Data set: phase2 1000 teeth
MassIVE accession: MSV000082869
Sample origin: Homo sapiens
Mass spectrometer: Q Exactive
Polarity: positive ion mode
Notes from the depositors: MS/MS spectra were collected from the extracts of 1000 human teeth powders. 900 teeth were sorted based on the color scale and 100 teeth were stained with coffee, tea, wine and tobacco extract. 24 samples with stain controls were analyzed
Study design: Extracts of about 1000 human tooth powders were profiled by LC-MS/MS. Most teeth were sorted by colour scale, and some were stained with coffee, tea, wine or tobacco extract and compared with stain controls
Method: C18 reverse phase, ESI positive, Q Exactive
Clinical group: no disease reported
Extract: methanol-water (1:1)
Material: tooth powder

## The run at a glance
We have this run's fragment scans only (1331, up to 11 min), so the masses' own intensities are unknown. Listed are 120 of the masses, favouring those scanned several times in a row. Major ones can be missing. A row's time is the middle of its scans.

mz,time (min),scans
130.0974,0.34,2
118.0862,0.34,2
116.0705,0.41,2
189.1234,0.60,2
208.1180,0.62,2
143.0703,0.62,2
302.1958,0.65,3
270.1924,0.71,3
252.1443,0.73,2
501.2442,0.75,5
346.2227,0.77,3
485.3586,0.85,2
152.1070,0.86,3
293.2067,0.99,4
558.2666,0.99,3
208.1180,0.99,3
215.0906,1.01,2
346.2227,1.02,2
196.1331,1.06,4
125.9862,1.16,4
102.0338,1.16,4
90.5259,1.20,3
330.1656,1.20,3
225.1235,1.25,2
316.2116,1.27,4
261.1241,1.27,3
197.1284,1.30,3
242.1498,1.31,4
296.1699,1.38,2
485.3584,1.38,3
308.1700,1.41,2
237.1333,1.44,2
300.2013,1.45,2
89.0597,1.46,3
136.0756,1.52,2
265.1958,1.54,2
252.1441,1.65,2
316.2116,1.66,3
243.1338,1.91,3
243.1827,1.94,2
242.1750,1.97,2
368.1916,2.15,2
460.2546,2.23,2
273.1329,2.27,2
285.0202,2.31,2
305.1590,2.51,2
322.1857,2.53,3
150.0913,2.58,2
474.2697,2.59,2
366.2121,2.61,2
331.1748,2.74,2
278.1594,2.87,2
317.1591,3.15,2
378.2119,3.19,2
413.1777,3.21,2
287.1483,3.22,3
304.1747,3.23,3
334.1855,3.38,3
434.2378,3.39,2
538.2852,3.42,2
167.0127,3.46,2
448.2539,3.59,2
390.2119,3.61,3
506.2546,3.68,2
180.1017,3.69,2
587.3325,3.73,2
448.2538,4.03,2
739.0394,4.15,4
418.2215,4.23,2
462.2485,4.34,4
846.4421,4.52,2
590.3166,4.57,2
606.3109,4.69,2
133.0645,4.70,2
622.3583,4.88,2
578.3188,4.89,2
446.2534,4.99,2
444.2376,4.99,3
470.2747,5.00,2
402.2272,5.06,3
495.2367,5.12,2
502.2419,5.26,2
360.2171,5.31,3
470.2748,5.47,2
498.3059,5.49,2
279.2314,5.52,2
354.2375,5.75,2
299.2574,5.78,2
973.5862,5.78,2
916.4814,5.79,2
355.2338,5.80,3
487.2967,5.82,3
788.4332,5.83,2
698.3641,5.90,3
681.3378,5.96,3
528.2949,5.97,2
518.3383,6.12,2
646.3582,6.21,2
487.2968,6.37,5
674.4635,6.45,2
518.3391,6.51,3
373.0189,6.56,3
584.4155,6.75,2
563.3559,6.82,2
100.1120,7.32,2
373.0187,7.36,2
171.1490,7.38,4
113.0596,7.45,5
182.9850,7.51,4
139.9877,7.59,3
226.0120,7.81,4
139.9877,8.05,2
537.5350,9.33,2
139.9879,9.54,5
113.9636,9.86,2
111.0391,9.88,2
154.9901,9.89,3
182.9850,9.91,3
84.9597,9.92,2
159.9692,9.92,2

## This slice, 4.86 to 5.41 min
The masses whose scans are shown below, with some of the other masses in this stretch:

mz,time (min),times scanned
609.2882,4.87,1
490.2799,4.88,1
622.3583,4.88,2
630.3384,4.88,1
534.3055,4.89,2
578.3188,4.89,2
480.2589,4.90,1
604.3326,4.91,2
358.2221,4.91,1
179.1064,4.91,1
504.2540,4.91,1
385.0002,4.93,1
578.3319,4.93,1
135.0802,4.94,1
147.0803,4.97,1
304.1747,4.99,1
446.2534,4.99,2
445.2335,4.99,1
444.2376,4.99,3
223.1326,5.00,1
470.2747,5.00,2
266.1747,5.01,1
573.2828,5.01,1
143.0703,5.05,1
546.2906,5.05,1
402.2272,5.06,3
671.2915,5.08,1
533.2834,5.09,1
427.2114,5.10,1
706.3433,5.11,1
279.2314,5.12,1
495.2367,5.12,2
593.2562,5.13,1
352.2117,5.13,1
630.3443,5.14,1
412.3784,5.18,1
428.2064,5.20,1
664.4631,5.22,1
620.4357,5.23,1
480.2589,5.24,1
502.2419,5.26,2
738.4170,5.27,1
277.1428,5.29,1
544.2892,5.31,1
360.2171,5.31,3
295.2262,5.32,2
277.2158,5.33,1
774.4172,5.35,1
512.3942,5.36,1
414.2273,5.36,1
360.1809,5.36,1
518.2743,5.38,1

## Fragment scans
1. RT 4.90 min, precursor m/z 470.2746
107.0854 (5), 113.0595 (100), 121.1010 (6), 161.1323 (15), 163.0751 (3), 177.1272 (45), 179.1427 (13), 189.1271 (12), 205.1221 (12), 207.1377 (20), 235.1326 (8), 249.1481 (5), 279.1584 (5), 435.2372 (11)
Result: Likely formula C24H36O8 ([M+NH4]+, ion C24H40NO8+). (p = 0.95).
Fragment ions:
435.2372 C24H35O7+ (loss of H2O + NH3)
279.1584 C16H23O4+
249.1481 C15H21O3+
235.1326 C14H19O3+
207.1377 C13H19O2+
205.1221 C13H17O2+
189.1271 C13H17O+
179.1427 C12H19O+
177.1272 C12H17O+
161.1323 C12H17+
121.1010 C9H13+
113.0595 C6H9O2+
107.0854 C8H11+

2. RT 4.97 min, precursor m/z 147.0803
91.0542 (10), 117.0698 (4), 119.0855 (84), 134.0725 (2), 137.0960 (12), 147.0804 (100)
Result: Composition C10H11O+; not identified further. (p = 1.00). Class: Benzene and substituted derivatives.
Fragment ions:
147.0804 C10H11O+ precursor
119.0855 C9H11+ (loss of CO)
117.0698 C9H9+ (loss of CH2O)
91.0542 C7H7+ (loss of C3H4O)

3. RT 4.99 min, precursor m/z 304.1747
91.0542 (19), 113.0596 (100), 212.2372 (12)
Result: [M+NH4]+ of C14H22O6, probably C=C(C)C(=O)OCCOCCOCCOC(=O)C(=C)C. (p = 0.75).
Fragment ions:
113.0596 C6H9O2+ (piece *CCOC(=O)C(=C)C)
91.0542 C7H7+
Chance of each structure for C14H22O6 [M+NH4]+:
C=C(C)C(=O)OCCOCCOCCOC(=O)C(=C)C: 0.75
something else: 0.25

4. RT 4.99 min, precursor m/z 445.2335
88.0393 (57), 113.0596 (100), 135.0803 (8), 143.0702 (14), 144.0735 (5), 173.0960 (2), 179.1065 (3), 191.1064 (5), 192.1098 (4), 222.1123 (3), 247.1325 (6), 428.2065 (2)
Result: Candidate ion formulas, none certain: C24H33N2O6+, score 0.73. Under C24H33N2O6+: fragment formulas: 247.1325 C15H19O3+, 191.1064 C12H15O2+, 143.0702 C7H11O3+, 135.0803 C9H11O+, 113.0596 C6H9O2+, 88.0393 C3H6NO2+. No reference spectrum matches.

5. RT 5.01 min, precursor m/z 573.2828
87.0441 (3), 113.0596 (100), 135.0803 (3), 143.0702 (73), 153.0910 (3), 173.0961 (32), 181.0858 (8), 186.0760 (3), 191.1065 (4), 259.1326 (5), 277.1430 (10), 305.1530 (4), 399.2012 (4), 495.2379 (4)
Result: Low-mass fragments fit 143.0702 C7H11O3+, 113.0596 C6H9O2+. Formula: undetermined. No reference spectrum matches.

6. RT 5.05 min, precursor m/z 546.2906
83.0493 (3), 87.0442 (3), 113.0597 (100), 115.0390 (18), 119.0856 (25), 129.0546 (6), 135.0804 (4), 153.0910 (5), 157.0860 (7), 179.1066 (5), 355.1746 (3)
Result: Best ion formula, uncertain: C26H44NO11+. (p = 0.62).
Fragment ions:
179.1066 C11H15O2+
157.0860 C8H13O3+
153.0910 C9H13O2+
135.0804 C9H11O+
129.0546 C6H9O3+
119.0856 C9H11+
115.0390 C5H7O3+
113.0597 C6H9O2+

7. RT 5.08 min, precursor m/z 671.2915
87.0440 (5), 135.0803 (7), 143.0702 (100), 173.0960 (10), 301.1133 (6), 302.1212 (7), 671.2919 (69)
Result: Candidate ion formulas, none certain: C32H47O15+, score 0.55. Top candidate: [M+H]+ of C32H46O15. Under C32H47O15+: assigned ions: 301.1133 C10H21O10+, 173.0960 C12H13O+, 143.0702 C7H11O3+, 135.0803 C9H11O+, 87.0440 C4H7O2+. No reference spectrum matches.

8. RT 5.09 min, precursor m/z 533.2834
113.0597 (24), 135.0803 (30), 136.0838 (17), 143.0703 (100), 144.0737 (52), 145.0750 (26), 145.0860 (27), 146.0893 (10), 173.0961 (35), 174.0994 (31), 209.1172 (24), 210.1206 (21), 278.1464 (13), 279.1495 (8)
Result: Low-mass fragments fit 145.0860 C7H13O3+, 143.0703 C7H11O3+, 135.0803 C9H11O+, 113.0597 C6H9O2+. Formula: undetermined. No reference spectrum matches.

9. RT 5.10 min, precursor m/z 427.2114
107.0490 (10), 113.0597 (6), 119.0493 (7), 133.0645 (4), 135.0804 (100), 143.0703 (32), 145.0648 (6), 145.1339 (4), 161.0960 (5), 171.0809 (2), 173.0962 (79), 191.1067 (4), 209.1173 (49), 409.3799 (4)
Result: Tentatively C=C(C)C(=O)OCC(O)COc1ccc(C(C)(C)c2ccc(OCC3CO3)cc2)cc1 or a related isomer (C25H30O6, [M+H]+). (p = 0.52).
Fragment ions:
209.1173 C12H17O3+
191.1067 C12H15O2+
173.0962 C12H13O+
161.0960 C11H13O+
145.0648 C10H9O+
143.0703 C7H11O3+
135.0804 C9H11O+
119.0493 C8H7O+
113.0597 C6H9O2+
107.0490 C7H7O+
Chance of each structure:
C=C(C)C(=O)OCC(O)COc1ccc(C(C)(C)c2ccc(OCC3CO3)cc2)cc1 as [M+H]+: 0.16
C=C(C)C(=O)OCC(O)COc1ccc(C(C)(C)c2ccc(OCC(O)CO)cc2)cc1 as [M+H-H2O]+ (in silico): 0.03
something else: 0.81

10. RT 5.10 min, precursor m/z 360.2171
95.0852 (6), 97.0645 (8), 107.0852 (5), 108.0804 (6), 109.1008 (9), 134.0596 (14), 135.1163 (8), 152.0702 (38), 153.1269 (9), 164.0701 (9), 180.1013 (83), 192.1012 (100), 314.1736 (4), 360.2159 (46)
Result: Composition C21H30NO4+; not identified further. (p = 1.00).
Fragment ions:
360.2159 C21H30NO4+ precursor
192.1012 C11H14NO2+
180.1013 C10H14NO2+
164.0701 C9H10NO2+
153.1269 C10H17O+
152.0702 C8H10NO2+
135.1163 C10H15+
134.0596 C8H8NO+
109.1008 C8H13+
108.0804 C7H10N+
107.0852 C8H11+
97.0645 C6H9O+
95.0852 C7H11+

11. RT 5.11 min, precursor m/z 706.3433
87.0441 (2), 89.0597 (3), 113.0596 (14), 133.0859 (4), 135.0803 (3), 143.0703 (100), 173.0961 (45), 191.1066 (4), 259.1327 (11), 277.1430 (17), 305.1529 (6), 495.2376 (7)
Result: Likely formula C36H48O13 ([M+NH4]+, ion C36H52NO13+). Another ion of the same compound would help confirm this. (p = 0.81).
Fragment ions:
495.2376 C29H35O7+
305.1529 C21H21O2+
277.1430 C16H21O4+
259.1327 C16H19O3+
191.1066 C12H15O2+
173.0961 C12H13O+
143.0703 C7H11O3+
133.0859 C6H13O3+
113.0596 C6H9O2+

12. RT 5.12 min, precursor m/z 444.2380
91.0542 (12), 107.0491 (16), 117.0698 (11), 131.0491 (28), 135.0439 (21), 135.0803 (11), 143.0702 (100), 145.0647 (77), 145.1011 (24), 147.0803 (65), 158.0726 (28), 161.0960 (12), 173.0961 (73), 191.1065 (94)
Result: Tentatively C=C(C)C(=O)OCC(O)COc1ccc(C(C)(C)c2ccc(OCC3CO3)cc2)cc1 or a related isomer (C25H30O6, [M+NH4]+). (p = 0.51).
Fragment ions:
191.1065 C12H15O2+
173.0961 C12H13O+
161.0960 C11H13O+
158.0726 C11H10O+•
147.0803 C10H11O+
145.1011 C11H13+
145.0647 C10H9O+
143.0702 C7H11O3+
135.0803 C9H11O+
135.0439 C8H7O2+
131.0491 C9H7O+
117.0698 C9H9+
107.0491 C7H7O+
91.0542 C7H7+
Chance of each structure for C25H30O6 [M+NH4]+:
C=C(C)C(=O)OCC(O)COc1ccc(C(C)(C)c2ccc(OCC3CO3)cc2)cc1: 0.18
something else: 0.82

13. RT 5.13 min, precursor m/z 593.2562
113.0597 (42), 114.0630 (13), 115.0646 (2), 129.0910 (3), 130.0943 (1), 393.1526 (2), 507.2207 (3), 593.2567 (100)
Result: Best ion formula, uncertain: C28H42NaO12+. (p = 0.81).
Fragment ions:
593.2567 C28H42NaO12+ precursor
129.0910 C7H13O2+
113.0597 C6H9O2+

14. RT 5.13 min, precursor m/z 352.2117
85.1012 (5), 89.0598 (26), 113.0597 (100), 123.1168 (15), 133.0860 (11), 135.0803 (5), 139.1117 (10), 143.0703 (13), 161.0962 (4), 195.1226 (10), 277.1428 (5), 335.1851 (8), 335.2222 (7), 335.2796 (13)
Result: Likely formula C19H26O5 ([M+NH4]+, ion C19H30NO5+). (p = 0.94).
Fragment ions:
335.1851 C19H27O5+ (loss of NH3)
277.1428 C16H21O4+ (loss of C3H9NO)
195.1226 C8H19O5+
161.0962 C11H13O+
143.0703 C7H11O3+
139.1117 C9H15O+
135.0803 C9H11O+
123.1168 C9H15+
113.0597 C6H9O2+
85.1012 C6H13+

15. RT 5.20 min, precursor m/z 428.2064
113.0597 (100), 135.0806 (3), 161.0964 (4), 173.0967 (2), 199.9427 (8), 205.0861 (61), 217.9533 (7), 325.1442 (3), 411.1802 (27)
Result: Likely formula C24H26O6 ([M+NH4]+, ion C24H30NO6+). (p = 0.83).
Fragment ions:
411.1802 C24H27O6+ (loss of NH3)
205.0861 C12H13O3+
161.0964 C11H13O+
113.0597 C6H9O2+

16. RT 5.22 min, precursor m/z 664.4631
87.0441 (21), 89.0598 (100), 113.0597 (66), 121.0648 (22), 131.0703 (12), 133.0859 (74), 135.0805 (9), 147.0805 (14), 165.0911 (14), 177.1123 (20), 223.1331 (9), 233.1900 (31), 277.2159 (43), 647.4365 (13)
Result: Likely formula C34H62O11 ([M+NH4]+, ion C34H66NO11+). (p = 0.96).
Fragment ions:
647.4365 C34H63O11+ (loss of NH3)
277.2159 C18H29O2+
233.1900 C16H25O+
223.1331 C13H19O3+
177.1123 C8H17O4+
165.0911 C10H13O2+
147.0805 C10H11O+
135.0805 C9H11O+
133.0859 C6H13O3+
131.0703 C6H11O3+
121.0648 C8H9O+
113.0597 C6H9O2+
89.0598 C4H9O2+
87.0441 C4H7O2+
Chance of each structure for C34H62O11 [M+NH4]+:
Oxtoxynol-10, CC(C)(C)CC(C)(C)c1ccc(OCCOCCOCCOCCOCCOCCOCCOCCOCCOCCO)cc1: 0.48
CCCCCCCCc1ccc(OCCOCCOCCOCCOCCOCCOCCOCCOCCOCCO)cc1: 0.10
something else: 0.42

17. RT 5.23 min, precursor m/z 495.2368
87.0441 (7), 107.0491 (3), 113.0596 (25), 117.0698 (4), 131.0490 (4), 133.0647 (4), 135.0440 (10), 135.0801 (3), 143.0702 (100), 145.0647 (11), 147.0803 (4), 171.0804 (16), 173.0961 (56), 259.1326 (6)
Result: Composition C29H35O7+; not identified further. (p = 1.00).
Fragment ions:
259.1326 C16H19O3+
173.0961 C12H13O+
171.0804 C12H11O+
145.0647 C10H9O+
143.0702 C7H11O3+
135.0440 C8H7O2+
117.0698 C9H9+
113.0596 C6H9O2+
87.0441 C4H7O2+

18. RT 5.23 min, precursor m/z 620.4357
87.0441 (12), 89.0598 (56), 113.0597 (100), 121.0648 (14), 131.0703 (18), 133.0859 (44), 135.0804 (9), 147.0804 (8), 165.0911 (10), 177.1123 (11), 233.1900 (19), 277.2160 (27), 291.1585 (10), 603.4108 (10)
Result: Likely formula C32H58O10 ([M+NH4]+, ion C32H62NO10+). (p = 0.92).
Fragment ions:
603.4108 C32H59O10+ (loss of NH3)
291.1585 C17H23O4+
277.2160 C18H29O2+
233.1900 C16H25O+
177.1123 C8H17O4+
165.0911 C10H13O2+
147.0804 C10H11O+
135.0804 C9H11O+
133.0859 C6H13O3+
131.0703 C6H11O3+
121.0648 C8H9O+
113.0597 C6H9O2+
89.0598 C4H9O2+
87.0441 C4H7O2+
Chance of each structure for C32H58O10 [M+NH4]+:
Igepal CA, CC(C)(C)CC(C)(C)c1ccc(OCCOCCOCCOCCOCCOCCOCCOCCOCCO)cc1: 0.48
CCCCCCCCc1ccc(OCCOCCOCCOCCOCCOCCOCCOCCOCCO)cc1: 0.10
something else: 0.42

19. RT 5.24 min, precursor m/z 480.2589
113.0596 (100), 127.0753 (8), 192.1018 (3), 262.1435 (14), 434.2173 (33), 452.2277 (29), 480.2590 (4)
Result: Best ion formula, uncertain: C25H38NO8+. (p = 0.86).
Fragment ions:
480.2590 C25H38NO8+ precursor
452.2277 C23H34NO8+ (loss of C2H4)
434.2173 C23H32NO7+ (loss of C2H6O)
262.1435 C15H20NO3+
127.0753 C7H11O2+
113.0596 C6H9O2+

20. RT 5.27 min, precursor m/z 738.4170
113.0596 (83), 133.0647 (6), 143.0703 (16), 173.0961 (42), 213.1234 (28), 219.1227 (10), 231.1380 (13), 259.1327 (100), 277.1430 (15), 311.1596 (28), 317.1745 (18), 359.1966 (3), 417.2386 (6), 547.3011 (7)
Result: Low-mass fragments fit 143.0703 C7H11O3+, 113.0596 C6H9O2+. Formula: undetermined. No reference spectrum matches.

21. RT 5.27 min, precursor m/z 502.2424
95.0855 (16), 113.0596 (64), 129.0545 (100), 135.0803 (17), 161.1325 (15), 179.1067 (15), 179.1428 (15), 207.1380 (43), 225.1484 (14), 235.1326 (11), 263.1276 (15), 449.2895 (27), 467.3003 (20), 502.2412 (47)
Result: Best ion formula, uncertain: C27H36NO8+. (p = 0.60).
Fragment ions:
502.2412 C27H36NO8+ precursor
263.1276 C15H19O4+
235.1326 C14H19O3+
225.1484 C13H21O3+
207.1380 C13H19O2+
179.1428 C12H19O+
179.1067 C11H15O2+
161.1325 C12H17+
135.0803 C9H11O+
129.0545 C6H9O3+
113.0596 C6H9O2+
95.0855 C7H11+

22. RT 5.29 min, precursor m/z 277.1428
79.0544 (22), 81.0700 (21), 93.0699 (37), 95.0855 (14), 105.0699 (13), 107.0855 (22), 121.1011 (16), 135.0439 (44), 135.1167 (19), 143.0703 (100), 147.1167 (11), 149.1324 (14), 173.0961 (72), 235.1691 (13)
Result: Composition C16H21O4+; not identified further. (p = 0.99).
Fragment ions:
173.0961 C12H13O+
149.1324 C11H17+
147.1167 C11H15+
143.0703 C7H11O3+
135.1167 C10H15+
135.0439 C8H7O2+
121.1011 C9H13+
107.0855 C8H11+
105.0699 C8H9+
95.0855 C7H11+
93.0699 C7H9+
81.0700 C6H9+
79.0544 C6H7+

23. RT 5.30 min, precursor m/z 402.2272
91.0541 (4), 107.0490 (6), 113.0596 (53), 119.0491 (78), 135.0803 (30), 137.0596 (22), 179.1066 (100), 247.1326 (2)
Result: Composition C23H32NO5+; not identified further. (p = 1.00). Class: Benzene and substituted derivatives.
Fragment ions:
179.1066 C11H15O2+
137.0596 C8H9O2+
135.0803 C9H11O+
119.0491 C8H7O+
113.0596 C6H9O2+
107.0490 C7H7O+

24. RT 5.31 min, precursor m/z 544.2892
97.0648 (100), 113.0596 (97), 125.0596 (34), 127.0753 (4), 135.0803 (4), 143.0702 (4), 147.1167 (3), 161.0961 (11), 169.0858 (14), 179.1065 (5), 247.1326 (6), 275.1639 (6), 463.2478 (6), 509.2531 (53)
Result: Likely formula C30H38O8 ([M+NH4]+, ion C30H42NO8+). A better scan would help confirm this. (p = 0.88).
Fragment ions:
509.2531 C30H37O7+ (loss of H2O + NH3)
463.2478 C29H35O5+
275.1639 C17H23O3+
247.1326 C15H19O3+
179.1065 C11H15O2+
169.0858 C9H13O3+
161.0961 C11H13O+
135.0803 C9H11O+
127.0753 C7H11O2+
125.0596 C7H9O2+
113.0596 C6H9O2+
97.0648 C6H9O+
Chance of each structure for C30H38O8 [M+NH4]+:
C=C(C)C(=O)OCC(O)COc1ccc(C(C)(C)c2ccc(OCC(COC(=O)C(=C)C)OC)cc2)cc1 (in silico): 0.07
C=C(C)C(=O)OCC(O)COc1ccc(C(C)(C)c2ccc(OCC(COC)OC(=O)C(=C)C)cc2)cc1 (in silico): 0.04
C=C(C)C(=O)OCC(O)COc1ccc(C(C)(C)c2ccc(OCC(O)COC(=O)C(=C)C)cc2C)cc1: 0.04
something else: 0.85

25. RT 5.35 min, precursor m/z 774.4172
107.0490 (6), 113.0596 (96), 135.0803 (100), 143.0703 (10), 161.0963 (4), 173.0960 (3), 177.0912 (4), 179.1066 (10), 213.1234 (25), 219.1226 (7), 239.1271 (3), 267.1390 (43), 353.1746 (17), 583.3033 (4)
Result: Low-mass fragments fit 143.0703 C7H11O3+, 135.0803 C9H11O+, 113.0596 C6H9O2+, 107.0490 C7H7O+. Formula: undetermined. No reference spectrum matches.

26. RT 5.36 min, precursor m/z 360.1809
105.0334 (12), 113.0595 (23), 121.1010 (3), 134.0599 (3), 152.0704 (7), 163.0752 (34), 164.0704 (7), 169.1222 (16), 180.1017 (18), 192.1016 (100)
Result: Best ion formula, uncertain: C20H26NO5+. A better scan would help confirm this. (p = 0.85).
Fragment ions:
192.1016 C11H14NO2+
180.1017 C10H14NO2+
169.1222 C10H17O2+
164.0704 C9H10NO2+
163.0752 C10H11O2+
152.0704 C8H10NO2+
113.0595 C6H9O2+
105.0334 C7H5O+

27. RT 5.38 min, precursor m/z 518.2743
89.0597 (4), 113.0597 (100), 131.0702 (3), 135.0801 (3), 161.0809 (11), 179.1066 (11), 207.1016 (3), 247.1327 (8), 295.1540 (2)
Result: Likely formula C28H36O8 ([M+NH4]+, ion C28H40NO8+). A better scan would help confirm this. (p = 0.93).
Fragment ions:
247.1327 C15H19O3+
179.1066 C11H15O2+
161.0809 C7H13O4+
113.0597 C6H9O2+

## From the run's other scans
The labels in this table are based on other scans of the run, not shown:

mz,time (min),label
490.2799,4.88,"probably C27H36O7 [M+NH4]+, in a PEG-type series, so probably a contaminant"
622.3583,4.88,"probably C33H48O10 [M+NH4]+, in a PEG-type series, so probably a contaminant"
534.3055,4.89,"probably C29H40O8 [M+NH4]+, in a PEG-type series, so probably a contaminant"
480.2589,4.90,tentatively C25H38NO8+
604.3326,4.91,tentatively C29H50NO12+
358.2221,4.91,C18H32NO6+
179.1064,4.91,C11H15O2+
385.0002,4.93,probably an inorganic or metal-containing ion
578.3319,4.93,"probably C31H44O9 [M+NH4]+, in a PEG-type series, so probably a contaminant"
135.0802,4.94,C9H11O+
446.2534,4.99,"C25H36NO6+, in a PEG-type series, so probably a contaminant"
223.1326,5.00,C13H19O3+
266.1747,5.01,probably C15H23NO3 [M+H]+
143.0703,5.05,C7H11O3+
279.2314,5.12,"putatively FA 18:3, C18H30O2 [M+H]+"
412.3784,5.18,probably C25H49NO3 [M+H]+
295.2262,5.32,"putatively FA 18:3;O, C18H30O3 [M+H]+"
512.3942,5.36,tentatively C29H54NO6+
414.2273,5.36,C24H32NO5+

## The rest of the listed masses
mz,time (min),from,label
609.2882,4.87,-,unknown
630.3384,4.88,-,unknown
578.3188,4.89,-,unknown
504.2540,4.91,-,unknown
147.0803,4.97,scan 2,C10H11O+
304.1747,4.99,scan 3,"likely C=C(C)C(=O)OCCOCCOCCOC(=O)C(=C)C, C14H22O6 [M+NH4]+, usually a lab contaminant"
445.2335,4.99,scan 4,unknown
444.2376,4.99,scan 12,"tentatively C=C(C)C(=O)OCC(O)COc1ccc(C(C)(C)c2ccc(OCC3CO3)cc2)cc1 or an isomer, C25H30O6 [M+NH4]+"
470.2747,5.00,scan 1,probably C24H36O8 [M+NH4]+
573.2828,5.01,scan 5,unknown
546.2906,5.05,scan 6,tentatively C26H44NO11+
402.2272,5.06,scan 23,"C23H32NO5+, in a PEG-type series, so probably a contaminant"
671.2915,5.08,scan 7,unknown
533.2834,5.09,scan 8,unknown
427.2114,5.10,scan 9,"tentatively C=C(C)C(=O)OCC(O)COc1ccc(C(C)(C)c2ccc(OCC3CO3)cc2)cc1 or an isomer, C25H30O6 [M+H]+"
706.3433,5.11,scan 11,probably C36H48O13 [M+NH4]+
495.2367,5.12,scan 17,C29H35O7+
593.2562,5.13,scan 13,tentatively C28H42NaO12+
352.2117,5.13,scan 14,probably C19H26O5 [M+NH4]+
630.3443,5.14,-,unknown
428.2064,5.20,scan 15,probably C24H26O6 [M+NH4]+
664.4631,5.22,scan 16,probably C34H62O11 [M+NH4]+
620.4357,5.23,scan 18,probably C32H58O10 [M+NH4]+
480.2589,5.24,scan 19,tentatively C25H38NO8+
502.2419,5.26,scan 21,tentatively C27H36NO8+
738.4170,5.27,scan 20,unknown
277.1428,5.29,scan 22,C16H21O4+
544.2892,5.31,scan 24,probably C30H38O8 [M+NH4]+
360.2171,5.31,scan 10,C21H30NO4+
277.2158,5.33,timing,probably [M+H-H2O]+ of the molecule that gives 295.2262 (putatively FA 18:3;O)
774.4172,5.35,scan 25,unknown
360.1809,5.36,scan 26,tentatively C20H26NO5+
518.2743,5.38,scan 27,probably C28H36O8 [M+NH4]+

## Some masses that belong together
- At 5.32 min, 2 masses probably come from one molecule, putatively FA 18:3;O (C18H30O3): 295.2262 [M+H]+ and 277.2158 [M+H-H2O]+.